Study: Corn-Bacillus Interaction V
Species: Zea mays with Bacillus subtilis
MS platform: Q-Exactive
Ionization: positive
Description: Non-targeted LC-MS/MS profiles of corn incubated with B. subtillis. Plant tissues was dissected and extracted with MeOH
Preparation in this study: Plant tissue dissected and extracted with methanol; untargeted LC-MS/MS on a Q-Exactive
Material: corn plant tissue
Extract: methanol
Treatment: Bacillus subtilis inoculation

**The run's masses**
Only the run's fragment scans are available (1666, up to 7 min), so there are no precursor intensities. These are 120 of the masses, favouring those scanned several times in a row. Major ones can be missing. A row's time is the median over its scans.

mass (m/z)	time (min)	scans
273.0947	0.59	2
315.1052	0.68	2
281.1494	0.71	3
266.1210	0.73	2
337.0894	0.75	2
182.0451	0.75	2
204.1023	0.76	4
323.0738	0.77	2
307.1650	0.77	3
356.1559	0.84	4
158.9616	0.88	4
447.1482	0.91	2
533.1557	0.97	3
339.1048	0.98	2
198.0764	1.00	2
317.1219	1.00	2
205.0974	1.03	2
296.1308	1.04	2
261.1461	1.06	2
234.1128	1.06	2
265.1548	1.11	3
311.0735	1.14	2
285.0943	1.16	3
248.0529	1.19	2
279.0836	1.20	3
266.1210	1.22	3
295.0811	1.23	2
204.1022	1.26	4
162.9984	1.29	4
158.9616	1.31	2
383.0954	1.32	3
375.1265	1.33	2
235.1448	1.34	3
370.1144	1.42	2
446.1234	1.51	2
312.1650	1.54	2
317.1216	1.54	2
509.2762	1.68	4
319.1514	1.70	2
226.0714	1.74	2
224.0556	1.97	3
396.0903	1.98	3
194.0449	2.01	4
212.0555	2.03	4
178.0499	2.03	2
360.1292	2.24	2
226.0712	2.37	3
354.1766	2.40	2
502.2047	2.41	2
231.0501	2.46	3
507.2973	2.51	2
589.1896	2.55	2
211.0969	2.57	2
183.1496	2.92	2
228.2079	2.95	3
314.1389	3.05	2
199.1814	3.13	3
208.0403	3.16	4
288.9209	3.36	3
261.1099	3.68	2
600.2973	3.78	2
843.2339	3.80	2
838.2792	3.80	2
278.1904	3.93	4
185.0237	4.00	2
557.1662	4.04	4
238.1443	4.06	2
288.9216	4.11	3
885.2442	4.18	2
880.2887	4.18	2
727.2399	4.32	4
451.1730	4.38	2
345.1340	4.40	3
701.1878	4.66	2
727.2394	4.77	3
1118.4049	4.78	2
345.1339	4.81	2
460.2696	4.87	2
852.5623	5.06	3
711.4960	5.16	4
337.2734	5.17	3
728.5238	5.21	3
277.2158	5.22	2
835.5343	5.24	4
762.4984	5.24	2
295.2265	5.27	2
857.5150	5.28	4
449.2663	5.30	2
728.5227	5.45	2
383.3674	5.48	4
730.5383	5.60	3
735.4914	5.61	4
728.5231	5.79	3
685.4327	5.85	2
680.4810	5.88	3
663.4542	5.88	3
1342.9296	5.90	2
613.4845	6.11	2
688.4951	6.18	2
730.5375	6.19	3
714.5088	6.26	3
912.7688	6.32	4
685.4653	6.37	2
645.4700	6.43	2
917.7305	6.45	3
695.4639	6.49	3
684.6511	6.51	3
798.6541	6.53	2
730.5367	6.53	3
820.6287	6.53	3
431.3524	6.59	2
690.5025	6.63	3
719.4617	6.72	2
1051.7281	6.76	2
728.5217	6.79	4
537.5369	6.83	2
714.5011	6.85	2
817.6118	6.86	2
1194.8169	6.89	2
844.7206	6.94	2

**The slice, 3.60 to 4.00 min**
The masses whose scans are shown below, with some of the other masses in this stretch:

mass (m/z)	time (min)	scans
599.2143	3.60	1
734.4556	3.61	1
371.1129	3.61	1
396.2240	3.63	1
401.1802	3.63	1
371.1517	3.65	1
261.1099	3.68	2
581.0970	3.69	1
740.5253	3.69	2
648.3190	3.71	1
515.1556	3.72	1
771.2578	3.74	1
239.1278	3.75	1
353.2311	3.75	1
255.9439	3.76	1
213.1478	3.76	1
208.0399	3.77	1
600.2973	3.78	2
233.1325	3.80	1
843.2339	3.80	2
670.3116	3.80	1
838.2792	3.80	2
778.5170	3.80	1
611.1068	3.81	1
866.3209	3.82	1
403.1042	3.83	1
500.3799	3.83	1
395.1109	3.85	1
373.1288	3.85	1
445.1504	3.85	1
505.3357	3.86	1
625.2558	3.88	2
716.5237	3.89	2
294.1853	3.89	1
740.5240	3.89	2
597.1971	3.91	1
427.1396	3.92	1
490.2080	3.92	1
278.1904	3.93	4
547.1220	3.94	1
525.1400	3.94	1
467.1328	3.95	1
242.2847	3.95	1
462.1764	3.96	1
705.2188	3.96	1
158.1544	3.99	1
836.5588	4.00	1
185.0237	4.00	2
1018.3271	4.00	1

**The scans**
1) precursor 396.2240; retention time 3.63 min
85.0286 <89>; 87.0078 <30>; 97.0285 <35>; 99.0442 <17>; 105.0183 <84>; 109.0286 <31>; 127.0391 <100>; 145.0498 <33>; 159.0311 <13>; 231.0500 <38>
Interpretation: Likely formula C17H30O9 ([M+NH4]+, ion C17H34NO9+). Confidence 1.00.
Structure candidates for C17H30O9 [M+NH4]+, most likely first:
  0.17 CCCCCCCCOC1OC(COC(=O)CC(=O)O)C(O)C(O)C1O (in silico)
  0.83 other
Peaks:
  85.0286 C4H5O2+
  87.0078 C3H3O3+
  97.0285 C5H5O2+
  99.0442 C5H7O2+
  105.0183 C3H5O4+
  109.0286 C6H5O2+
  127.0391 C6H7O3+
  145.0498 C6H9O4+
  159.0311 C9H5NO2+•

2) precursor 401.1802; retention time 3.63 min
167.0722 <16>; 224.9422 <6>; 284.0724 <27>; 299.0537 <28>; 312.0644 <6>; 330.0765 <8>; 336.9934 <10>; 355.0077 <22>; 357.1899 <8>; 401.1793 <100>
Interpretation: Elutes with scan 1, and the two masses fit one molecule, C17H30O9, as [M+NH4]+ there and [M+Na]+ here. The ion is then C17H30NaO9+.

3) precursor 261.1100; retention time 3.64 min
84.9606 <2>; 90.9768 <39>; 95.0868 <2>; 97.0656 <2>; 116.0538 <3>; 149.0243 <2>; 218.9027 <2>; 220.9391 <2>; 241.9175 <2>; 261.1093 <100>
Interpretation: Reads as inorganic or metal-containing ion. Confidence 0.80.

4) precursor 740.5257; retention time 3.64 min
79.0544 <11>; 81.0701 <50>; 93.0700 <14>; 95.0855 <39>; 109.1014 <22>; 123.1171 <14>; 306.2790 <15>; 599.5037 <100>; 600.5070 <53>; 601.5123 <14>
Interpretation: [M+H]+ of PE 36:4, C41H74NO8P (rule-based lipid annotation). Only the total of carbons and double bonds is known.
Peaks:
  79.0544 C6H7+
  81.0701 C6H9+
  93.0700 C7H9+
  95.0855 C7H11+
  109.1014 C8H13+
  123.1171 C9H15+
  306.2790 C20H36NO+
  599.5037 C39H67O4+

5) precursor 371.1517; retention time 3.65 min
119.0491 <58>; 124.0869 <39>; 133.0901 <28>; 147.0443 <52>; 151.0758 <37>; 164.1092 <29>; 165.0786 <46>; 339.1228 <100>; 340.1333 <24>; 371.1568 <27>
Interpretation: Best ion formula, uncertain: C19H23N4O2S+. A better scan would help confirm this. Confidence 0.70.
Peaks:
  119.0491 C8H7O+
  124.0869 C6H10N3+
  147.0443 C9H7O2+
  151.0758 C9H11O2+
  165.0786 C9H11NO2+•
  371.1568 C19H23N4O2S+ (precursor)

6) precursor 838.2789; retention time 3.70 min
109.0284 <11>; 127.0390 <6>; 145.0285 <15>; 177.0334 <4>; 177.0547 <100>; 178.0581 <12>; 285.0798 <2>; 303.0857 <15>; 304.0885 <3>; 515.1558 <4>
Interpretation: [M+NH4]+ of C38H44O20: Smiglaside C (Not validated), COc1cc(C=CC(=O)OCC2OC(CO)(OC3OC(COC(C)=O)C(OC(C)=O)C(O)C3OC(C)=O)C(OC(=O)C=Cc3ccc(O)c(OC)c3)C2O)ccc1O, or an isomer much like it. Confidence 0.98. Likely class: Carboxylic acids and derivatives.
Structure candidates for C38H44O20 [M+NH4]+, most likely first:
  0.35 Smiglaside C (Not validated), COc1cc(C=CC(=O)OCC2OC(CO)(OC3OC(COC(C)=O)C(OC(C)=O)C(O)C3OC(C)=O)C(OC(=O)C=Cc3ccc(O)c(OC)c3)C2O)ccc1O
  0.03 COc1cc(C=CC(=O)OCC2OC(COC(C)=O)(OC3OC(COC(C)=O)C(O)C(O)C3O)C(OC(=O)C=Cc3ccc(O)c(OC)c3)C2OC(C)=O)ccc1O
  0.62 other
Peaks:
  109.0284 C6H5O2+
  127.0390 C6H7O3+
  145.0285 C9H5O2+
  177.0547 C10H9O3+
  303.0857 C16H15O6+
  515.1558 C26H27O11+

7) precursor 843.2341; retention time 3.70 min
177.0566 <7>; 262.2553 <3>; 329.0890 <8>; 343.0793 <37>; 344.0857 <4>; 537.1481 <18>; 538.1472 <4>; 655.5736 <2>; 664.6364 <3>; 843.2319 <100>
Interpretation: Appears at about the same time as scan 6, and together they fit one molecule, C38H44O20, as [M+NH4]+ there and [M+Na]+ here. Going by this scan only: Tentatively COc1cc(C=CC(=O)OCC2OC(COC(C)=O)(OC3OC(COC(C)=O)C(O)C(O)C3OC(C)=O)C(OC(=O)C=Cc3ccc(O)c(OC)c3)C2O)ccc1O or a related isomer (C38H44O20, [M+Na]+). A better scan would help confirm this. Confidence 0.51.
Structure candidates for C38H44O20 [M+Na]+, most likely first:
  0.08 COc1cc(C=CC(=O)OCC2OC(COC(C)=O)(OC3OC(COC(C)=O)C(O)C(O)C3OC(C)=O)C(OC(=O)C=Cc3ccc(O)c(OC)c3)C2O)ccc1O
  0.03 Smiglaside C (Not validated), COc1cc(C=CC(=O)OCC2OC(CO)(OC3OC(COC(C)=O)C(OC(C)=O)C(O)C3OC(C)=O)C(OC(=O)C=Cc3ccc(O)c(OC)c3)C2O)ccc1O
  0.89 other
Peaks:
  343.0793 C16H16NaO7+
  344.0857 C16H17NaO7+•
  843.2319 C38H44NaO20+ (precursor)

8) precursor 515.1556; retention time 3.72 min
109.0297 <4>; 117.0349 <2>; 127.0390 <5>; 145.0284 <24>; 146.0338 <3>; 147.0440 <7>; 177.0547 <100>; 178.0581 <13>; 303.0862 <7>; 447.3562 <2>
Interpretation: Likely formula C26H26O11 ([M+H]+, ion C26H27O11+). Confidence 0.71.
Structure candidates for C26H28O12 [M+H-H2O]+, most likely first:
  0.09 COc1cc(C=CC(=O)OC2C(O)C(O)C(O)C(OC(=O)C=Cc3ccc(O)c(OC)c3)C2O)ccc1O
  0.06 COc1cc(C=CC(=O)OC2C(O)C(O)C(OC(=O)C=Cc3ccc(O)c(OC)c3)C(O)C2O)ccc1O
  0.85 other
Peaks:
  127.0390 C6H7O3+
  145.0284 C9H5O2+
  147.0440 C9H7O2+
  177.0547 C10H9O3+
  303.0862 C16H15O6+

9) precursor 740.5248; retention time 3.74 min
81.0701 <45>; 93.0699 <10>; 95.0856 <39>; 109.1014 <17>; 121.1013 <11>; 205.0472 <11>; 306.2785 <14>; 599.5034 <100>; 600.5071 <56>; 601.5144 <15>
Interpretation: Fragments are those of a phosphatidylethanolamine. Mass fits PE 36:4, C41H74NO8P, as [M+H]+.
Peaks:
  81.0701 C6H9+
  93.0699 C7H9+
  95.0856 C7H11+
  109.1014 C8H13+
  121.1013 C9H13+
  205.0472 C4H14O7P+
  306.2785 C20H36NO+
  599.5034 C39H67O4+

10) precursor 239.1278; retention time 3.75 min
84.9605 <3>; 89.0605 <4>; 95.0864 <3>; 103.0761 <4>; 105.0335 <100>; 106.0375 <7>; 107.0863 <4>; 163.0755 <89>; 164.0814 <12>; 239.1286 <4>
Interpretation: Likely formula C13H18O4 ([M+H]+, ion C13H19O4+). Confidence 0.95.
Peaks:
  105.0335 C7H5O+
  107.0863 C8H11+
  163.0755 C10H11O2+ (loss of C3H8O2)
  239.1286 C13H19O4+ (precursor)

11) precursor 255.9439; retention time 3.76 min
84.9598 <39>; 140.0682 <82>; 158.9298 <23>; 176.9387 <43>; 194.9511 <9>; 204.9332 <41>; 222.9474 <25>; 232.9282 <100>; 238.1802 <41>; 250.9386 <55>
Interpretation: Reads as inorganic or metal-containing ion. Confidence 0.80.

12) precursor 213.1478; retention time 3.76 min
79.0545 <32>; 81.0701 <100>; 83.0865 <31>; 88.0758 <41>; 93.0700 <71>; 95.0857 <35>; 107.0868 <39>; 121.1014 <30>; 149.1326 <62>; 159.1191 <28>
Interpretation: Likely formula C12H22O4 ([M+H-H2O]+, ion C12H21O3+). A better scan would help confirm this. Confidence 0.77.
Peaks:
  79.0545 C6H7+
  81.0701 C6H9+
  83.0865 C6H11+
  93.0700 C7H9+
  95.0857 C7H11+
  121.1014 C9H13+ (loss of C3H8O3)
  149.1326 C11H17+ (loss of CH2O2 + H2O)

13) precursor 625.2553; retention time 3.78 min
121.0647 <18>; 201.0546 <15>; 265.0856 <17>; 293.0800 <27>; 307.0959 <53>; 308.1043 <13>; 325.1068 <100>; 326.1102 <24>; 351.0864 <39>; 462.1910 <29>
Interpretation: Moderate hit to Grossamide or its isomer, COc1cc(C2Oc3c(OC)cc(C=CC(=O)NCCc4ccc(O)cc4)cc3C2C(=O)NCCc2ccc(O)cc2)ccc1O; C36H36N2O8 as [M+H]+. The formula is firmer than the structure.
Peaks:
  121.0647 C8H9O+
  265.0856 C17H13O3+
  307.0959 C19H15O4+
  325.1068 C19H17O5+
  351.0864 C20H15O6+
  462.1910 C27H28NO6+

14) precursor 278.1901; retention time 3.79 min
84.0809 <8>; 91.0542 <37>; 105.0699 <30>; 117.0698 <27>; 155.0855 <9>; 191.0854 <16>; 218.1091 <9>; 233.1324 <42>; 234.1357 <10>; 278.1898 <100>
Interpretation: Amitriptyline, C20H23N, [M+H]+, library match (level 2). SMILES CN(C)CCC=C1c2ccccc2CCc2ccccc21.
Peaks:
  84.0809 C5H10N+
  91.0542 C7H7+ benzyl/tropylium
  105.0699 C8H9+
  117.0698 C9H9+
  155.0855 C12H11+
  191.0854 C15H11+ (loss of C5H13N)
  218.1091 C17H14+•
  233.1324 C18H17+ (loss of C2H7N)
  278.1898 C20H24N+ (precursor)

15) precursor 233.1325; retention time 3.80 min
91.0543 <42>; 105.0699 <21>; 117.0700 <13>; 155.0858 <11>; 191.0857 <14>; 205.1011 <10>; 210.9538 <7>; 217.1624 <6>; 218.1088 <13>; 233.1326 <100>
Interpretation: The ion is C18H17+. Confidence 1.00.
Structure candidates, most likely first:
  0.11 C=CC=C1c2ccccc2CCc2ccccc21 as [M+H]+
  0.03 OCCC=C1c2ccccc2CCc2ccccc21 as [M+H-H2O]+
  0.86 other
Peaks:
  91.0543 C7H7+
  105.0699 C8H9+
  117.0700 C9H9+
  155.0858 C12H11+ (loss of C6H6)
  191.0857 C15H11+ (loss of C3H6)
  205.1011 C16H13+ (loss of C2H4)
  218.1088 C17H14+•
  233.1326 C18H17+ (precursor)

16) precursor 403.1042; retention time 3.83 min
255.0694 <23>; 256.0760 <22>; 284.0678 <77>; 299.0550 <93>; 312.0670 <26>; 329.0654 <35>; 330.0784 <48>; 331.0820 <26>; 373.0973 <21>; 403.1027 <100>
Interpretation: Likely formula C20H18O9 ([M+H]+, ion C20H19O9+). Confidence 0.97.
Peaks:
  284.0678 C16H12O5+•
  299.0550 C16H11O6+
  329.0654 C17H13O7+ (loss of C3H6O2)
  331.0820 C17H15O7+ (loss of C3H4O2)
  403.1027 C20H19O9+ (precursor)

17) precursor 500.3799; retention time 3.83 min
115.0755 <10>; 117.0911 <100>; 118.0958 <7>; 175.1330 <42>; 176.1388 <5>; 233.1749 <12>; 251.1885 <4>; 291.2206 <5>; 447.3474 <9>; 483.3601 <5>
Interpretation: [M+NH4]+ of C24H50O9, probably PPG (8), CC(O)COC(C)COC(C)COC(C)COC(C)COC(C)COC(C)COC(C)CO. Confidence 0.77.
Structure candidates for C24H50O9 [M+NH4]+, most likely first:
  0.77 PPG (8), CC(O)COC(C)COC(C)COC(C)COC(C)COC(C)COC(C)COC(C)CO
  0.05 OCCCOCCCOCCCOCCCOCCCOCCCOCCCOCCCO
  0.04 CC(O)COC(C)COC(C)COC(C)COCC(C)OCC(C)OCC(C)OCC(C)O
  0.14 other
Peaks:
  115.0755 C6H11O2+
  117.0911 C6H13O2+
  175.1330 C9H19O3+
  233.1749 C12H25O4+

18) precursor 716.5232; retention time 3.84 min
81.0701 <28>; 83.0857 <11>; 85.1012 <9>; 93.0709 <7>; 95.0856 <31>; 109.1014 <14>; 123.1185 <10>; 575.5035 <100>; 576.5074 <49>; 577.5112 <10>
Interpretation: Fragments are those of a phosphatidylethanolamine. Mass fits PE 34:2, C39H74NO8P, as [M+H]+. Sum composition; the individual chains are not resolved.
Peaks:
  81.0701 C6H9+
  83.0857 C6H11+
  85.1012 C6H13+
  93.0709 C7H9+
  95.0856 C7H11+
  109.1014 C8H13+
  575.5035 C37H67O4+

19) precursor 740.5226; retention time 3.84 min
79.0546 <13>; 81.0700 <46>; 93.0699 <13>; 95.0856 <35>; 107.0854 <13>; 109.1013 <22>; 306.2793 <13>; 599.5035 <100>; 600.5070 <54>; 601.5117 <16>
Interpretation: Lipid: PE 36:4 (C41H74NO8P, [M+H]+).
Peaks:
  79.0546 C6H7+
  81.0700 C6H9+
  93.0699 C7H9+
  95.0856 C7H11+
  107.0854 C8H11+
  109.1013 C8H13+
  306.2793 C20H36NO+
  599.5035 C39H67O4+

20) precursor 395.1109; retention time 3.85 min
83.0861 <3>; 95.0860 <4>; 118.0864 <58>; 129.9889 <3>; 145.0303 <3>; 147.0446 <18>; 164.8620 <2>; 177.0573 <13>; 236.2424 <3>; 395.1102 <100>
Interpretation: The ion is C20H20NaO7+. This ion alone may not settle the call.

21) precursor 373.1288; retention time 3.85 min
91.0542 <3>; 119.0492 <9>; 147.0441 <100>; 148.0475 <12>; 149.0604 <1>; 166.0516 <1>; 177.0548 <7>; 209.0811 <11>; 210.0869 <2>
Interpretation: Likely formula C20H20O7 ([M+H]+, ion C20H21O7+). Confidence 0.90.
Peaks:
  119.0492 C8H7O+
  147.0441 C9H7O2+
  177.0548 C10H9O3+
  209.0811 C11H13O4+

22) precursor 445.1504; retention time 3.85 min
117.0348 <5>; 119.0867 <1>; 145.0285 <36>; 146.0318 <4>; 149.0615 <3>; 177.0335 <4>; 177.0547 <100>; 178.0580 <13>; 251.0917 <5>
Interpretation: [M+H]+ of C23H24O9; best candidate, uncertain: Diferuloyl glycerol, COc1cc(C=CC(=O)OCC(O)COC(=O)C=Cc2ccc(O)c(OC)c2)ccc1O. Confidence 0.61. Likely class: Cinnamic acids and derivatives.
Structure candidates for C23H24O9 [M+H]+, most likely first:
  0.61 Diferuloyl glycerol, COc1cc(C=CC(=O)OCC(O)COC(=O)C=Cc2ccc(O)c(OC)c2)ccc1O
  0.26 1,2-diferuloyl-glycerol, COc1cc(C=CC(=O)OCC(CO)OC(=O)C=Cc2ccc(O)c(OC)c2)ccc1O
  0.13 other
Peaks:
  145.0285 C9H5O2+
  177.0547 C10H9O3+
  251.0917 C13H15O5+

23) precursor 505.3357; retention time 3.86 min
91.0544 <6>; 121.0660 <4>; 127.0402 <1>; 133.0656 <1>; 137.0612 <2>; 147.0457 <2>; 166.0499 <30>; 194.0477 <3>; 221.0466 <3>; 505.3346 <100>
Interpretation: Comes out with scan 17, and the two masses fit one molecule, C24H50O9, as [M+NH4]+ there and [M+Na]+ here. That would make the ion C24H50NaO9+.

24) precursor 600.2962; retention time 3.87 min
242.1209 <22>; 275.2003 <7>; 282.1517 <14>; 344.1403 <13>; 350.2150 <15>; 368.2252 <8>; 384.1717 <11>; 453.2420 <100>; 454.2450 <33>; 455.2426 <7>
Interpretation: Best ion formula, uncertain: C28H46N3O9S+. This ion alone may not settle the call. Confidence 0.66.
Peaks:
  242.1209 C12H20NO2S+
  275.2003 C18H27O2+
  282.1517 C15H24NO2S+
  344.1403 C15H24N2O5S+•
  350.2150 C20H32NO2S+
  368.2252 C20H34NO3S+
  384.1717 C18H28N2O5S+•
  453.2420 C23H37N2O5S+

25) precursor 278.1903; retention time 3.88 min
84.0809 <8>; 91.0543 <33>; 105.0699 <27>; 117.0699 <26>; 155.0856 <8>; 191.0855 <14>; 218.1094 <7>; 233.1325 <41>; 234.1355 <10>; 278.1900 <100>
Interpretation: The ion is C20H24N+. Confidence 1.00.
Peaks:
  84.0809 C5H10N+
  91.0543 C7H7+
  105.0699 C8H9+
  117.0699 C9H9+
  155.0856 C12H11+
  191.0855 C15H11+ (loss of C5H13N)
  218.1094 C17H14+•
  233.1325 C18H17+ (loss of C2H7N)
  278.1900 C20H24N+ (precursor)

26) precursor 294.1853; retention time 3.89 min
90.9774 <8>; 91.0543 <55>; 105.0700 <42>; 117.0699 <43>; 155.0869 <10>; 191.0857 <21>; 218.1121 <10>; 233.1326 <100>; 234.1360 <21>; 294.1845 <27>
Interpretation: The ion is C20H24NO+. Confidence 1.00.
Peaks:
  91.0543 C7H7+
  105.0700 C8H9+
  117.0699 C9H9+
  191.0857 C15H11+
  233.1326 C18H17+ (loss of C2H7NO)
  294.1845 C20H24NO+ (precursor)

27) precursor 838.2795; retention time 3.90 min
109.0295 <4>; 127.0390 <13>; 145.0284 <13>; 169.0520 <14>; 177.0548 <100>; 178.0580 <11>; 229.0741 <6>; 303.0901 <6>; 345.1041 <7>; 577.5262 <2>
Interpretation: [M+NH4]+ of C38H44O20: Smiglaside C (Not validated), COc1cc(C=CC(=O)OCC2OC(CO)(OC3OC(COC(C)=O)C(OC(C)=O)C(O)C3OC(C)=O)C(OC(=O)C=Cc3ccc(O)c(OC)c3)C2O)ccc1O, or an isomer much like it. Confidence 0.95. Likely class: Carboxylic acids and derivatives.
Structure candidates for C38H44O20 [M+NH4]+, most likely first:
  0.34 Smiglaside C (Not validated), COc1cc(C=CC(=O)OCC2OC(CO)(OC3OC(COC(C)=O)C(OC(C)=O)C(O)C3OC(C)=O)C(OC(=O)C=Cc3ccc(O)c(OC)c3)C2O)ccc1O
  0.03 COc1cc(C=CC(=O)OCC2OC(COC(C)=O)(OC3OC(COC(C)=O)C(O)C(O)C3O)C(OC(=O)C=Cc3ccc(O)c(OC)c3)C2OC(C)=O)ccc1O
  0.63 other
Peaks:
  127.0390 C6H7O3+
  145.0284 C9H5O2+
  169.0520 C11H7NO+•
  177.0548 C10H9O3+
  345.1041 C11H21O12+

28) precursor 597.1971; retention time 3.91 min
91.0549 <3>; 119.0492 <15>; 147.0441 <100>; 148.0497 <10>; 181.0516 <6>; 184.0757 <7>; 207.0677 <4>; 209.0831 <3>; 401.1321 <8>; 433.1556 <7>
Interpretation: Best ion formula, uncertain: C31H33O12+. Confidence 0.50.
Peaks:
  119.0492 C8H7O+
  147.0441 C9H7O2+

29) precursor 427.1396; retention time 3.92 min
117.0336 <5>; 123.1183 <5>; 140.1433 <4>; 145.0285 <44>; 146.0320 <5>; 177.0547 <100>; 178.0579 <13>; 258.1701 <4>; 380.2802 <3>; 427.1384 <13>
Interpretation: The ion is C23H23O8+. This ion alone may not settle the call. Confidence 0.92.
Peaks:
  117.0336 C8H5O+
  145.0285 C9H5O2+
  177.0547 C10H9O3+
  427.1384 C23H23O8+ (precursor)

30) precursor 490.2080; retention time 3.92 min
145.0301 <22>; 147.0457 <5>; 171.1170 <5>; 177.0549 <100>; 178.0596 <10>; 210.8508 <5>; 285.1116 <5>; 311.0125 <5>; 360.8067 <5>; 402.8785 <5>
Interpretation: Best ion formula, uncertain: C25H32NO9+. Confidence 0.60.
Structure candidates for C25H28O9 [M+NH4]+, most likely first:
  0.13 C=CCc1ccc(OC2OC(COC(=O)C=Cc3ccc(O)c(OC)c3)C(O)C(O)C2O)cc1 (in silico)
  0.87 other
Peaks:
  171.1170 C13H15+
  177.0549 C10H9O3+
  285.1116 C17H17O4+

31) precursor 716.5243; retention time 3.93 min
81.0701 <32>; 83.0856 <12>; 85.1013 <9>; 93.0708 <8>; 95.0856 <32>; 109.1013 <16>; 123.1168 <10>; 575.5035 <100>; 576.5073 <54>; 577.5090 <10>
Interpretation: Fragments are those of a phosphatidylethanolamine. Mass fits PE 34:2, C39H74NO8P, as [M+H]+. Sum composition; the individual chains are not resolved.
Peaks:
  81.0701 C6H9+
  83.0856 C6H11+
  85.1013 C6H13+
  93.0708 C7H9+
  95.0856 C7H11+
  109.1013 C8H13+
  123.1168 C9H15+
  575.5035 C37H67O4+

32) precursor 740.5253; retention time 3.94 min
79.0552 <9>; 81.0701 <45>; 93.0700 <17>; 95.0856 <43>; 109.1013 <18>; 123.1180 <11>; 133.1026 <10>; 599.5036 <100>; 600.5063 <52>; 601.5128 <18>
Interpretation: phosphatidylethanolamine; PE 36:4; C41H74NO8P; [M+H]+.
Peaks:
  79.0552 C6H7+
  81.0701 C6H9+
  93.0700 C7H9+
  95.0856 C7H11+
  109.1013 C8H13+
  599.5036 C39H67O4+

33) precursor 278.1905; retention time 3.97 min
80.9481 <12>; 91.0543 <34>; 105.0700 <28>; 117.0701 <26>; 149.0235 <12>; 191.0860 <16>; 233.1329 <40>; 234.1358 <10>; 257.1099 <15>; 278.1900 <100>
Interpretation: The ion is C20H24N+. Confidence 1.00.
Peaks:
  91.0543 C7H7+
  105.0700 C8H9+
  117.0701 C9H9+
  191.0860 C15H11+ (loss of C5H13N)
  233.1329 C18H17+ (loss of C2H7N)
  278.1900 C20H24N+ (precursor)

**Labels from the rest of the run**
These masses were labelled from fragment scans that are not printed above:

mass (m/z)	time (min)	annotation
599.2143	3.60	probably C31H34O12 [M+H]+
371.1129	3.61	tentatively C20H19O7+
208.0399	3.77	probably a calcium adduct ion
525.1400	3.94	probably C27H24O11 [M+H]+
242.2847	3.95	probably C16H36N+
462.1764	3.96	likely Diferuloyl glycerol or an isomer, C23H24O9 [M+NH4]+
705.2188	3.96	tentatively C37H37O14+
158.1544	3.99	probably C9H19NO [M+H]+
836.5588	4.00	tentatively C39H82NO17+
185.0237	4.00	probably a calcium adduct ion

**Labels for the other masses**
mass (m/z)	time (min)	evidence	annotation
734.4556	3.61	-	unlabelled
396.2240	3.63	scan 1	probably C17H30O9 [M+NH4]+
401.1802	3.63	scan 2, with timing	probably [M+Na]+ of the molecule that gives 396.2240 (C17H30O9)
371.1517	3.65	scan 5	tentatively C19H23N4O2S+
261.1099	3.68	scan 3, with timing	probably [M+Na]+ of the molecule that gives 239.1278 (C13H18O4)
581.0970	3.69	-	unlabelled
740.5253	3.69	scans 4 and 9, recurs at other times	PE 36:4, C41H74NO8P [M+H]+ (perhaps background, or a peak's tail)
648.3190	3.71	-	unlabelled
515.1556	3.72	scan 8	probably C26H26O11 [M+H]+
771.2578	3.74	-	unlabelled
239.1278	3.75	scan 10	probably C13H18O4 [M+H]+
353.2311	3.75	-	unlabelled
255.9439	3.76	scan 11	probably an inorganic or metal-containing ion
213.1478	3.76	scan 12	probably C12H22O4 [M+H-H2O]+
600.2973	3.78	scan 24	tentatively C28H46N3O9S+
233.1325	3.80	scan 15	C18H17+
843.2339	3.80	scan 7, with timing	tentatively COc1cc(C=CC(=O)OCC2OC(COC(C)=O)(OC3OC(COC(C)=O)C(O)C(O)C3OC(C)=O)C(OC(=O)C=Cc3ccc(O)c(OC)c3)C2O)ccc1O or an isomer, C38H44O20 [M+Na]+, though it may just be [M+Na]+ of the molecule that gives 838.2792 (Smiglaside C (Not validated) or an isomer)
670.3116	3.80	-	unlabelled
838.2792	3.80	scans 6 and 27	Smiglaside C (Not validated) or an isomer, C38H44O20 [M+NH4]+
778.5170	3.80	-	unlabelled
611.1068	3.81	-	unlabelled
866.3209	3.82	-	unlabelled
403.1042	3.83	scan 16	probably C20H18O9 [M+H]+
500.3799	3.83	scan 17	likely PPG (8), C24H50O9 [M+NH4]+, usually a lab contaminant
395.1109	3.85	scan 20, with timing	probably [M+Na]+ of the molecule that gives 373.1288 (C20H20O7)
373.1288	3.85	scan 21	probably C20H20O7 [M+H]+
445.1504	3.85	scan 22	tentatively Diferuloyl glycerol, C23H24O9 [M+H]+
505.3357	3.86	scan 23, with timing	probably [M+Na]+ of the molecule that gives 500.3799 (likely PPG (8)), usually a lab contaminant
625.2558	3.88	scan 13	tentatively Grossamide or its isomer, C36H36N2O8 [M+H]+
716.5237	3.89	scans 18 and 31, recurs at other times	PE 34:2, C39H74NO8P [M+H]+ (perhaps background, or a peak's tail)
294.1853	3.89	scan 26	C20H24NO+
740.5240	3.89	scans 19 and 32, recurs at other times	PE 36:4, C41H74NO8P [M+H]+ (perhaps background, or a peak's tail)
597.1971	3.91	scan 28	tentatively C31H33O12+
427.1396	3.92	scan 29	probably C23H23O8+
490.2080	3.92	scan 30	tentatively C25H32NO9+
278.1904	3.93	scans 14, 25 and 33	putatively Amitriptyline, C20H23N [M+H]+
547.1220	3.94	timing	probably [M+Na]+ of the molecule that gives 525.1400 (C27H24O11)
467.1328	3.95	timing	probably [M+Na]+ of the molecule that gives 462.1764 (likely Diferuloyl glycerol or an isomer)
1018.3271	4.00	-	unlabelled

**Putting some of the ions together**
- At 3.63 min, 2 masses probably come from one molecule, C17H30O9: 396.2240 [M+NH4]+ and 401.1802 [M+Na]+.
- At 3.75 min, 2 masses probably come from one molecule, C13H18O4: 239.1278 [M+H]+ and 261.1099 [M+Na]+.
- At 3.83 min, 2 masses probably come from one molecule, likely PPG (8) (C24H50O9), usually a lab contaminant: 500.3799 [M+NH4]+ and 505.3357 [M+Na]+.
- At 3.85 min, 2 masses probably come from one molecule, C20H20O7: 373.1288 [M+H]+ and 395.1109 [M+Na]+.
- At 3.94 min, 2 masses probably come from one molecule, C27H24O11: 525.1400 [M+H]+ and 547.1220 [M+Na]+.
- At 3.96 min, 2 masses probably come from one molecule, likely Diferuloyl glycerol or an isomer (C23H24O9): 462.1764 [M+NH4]+ and 467.1328 [M+Na]+.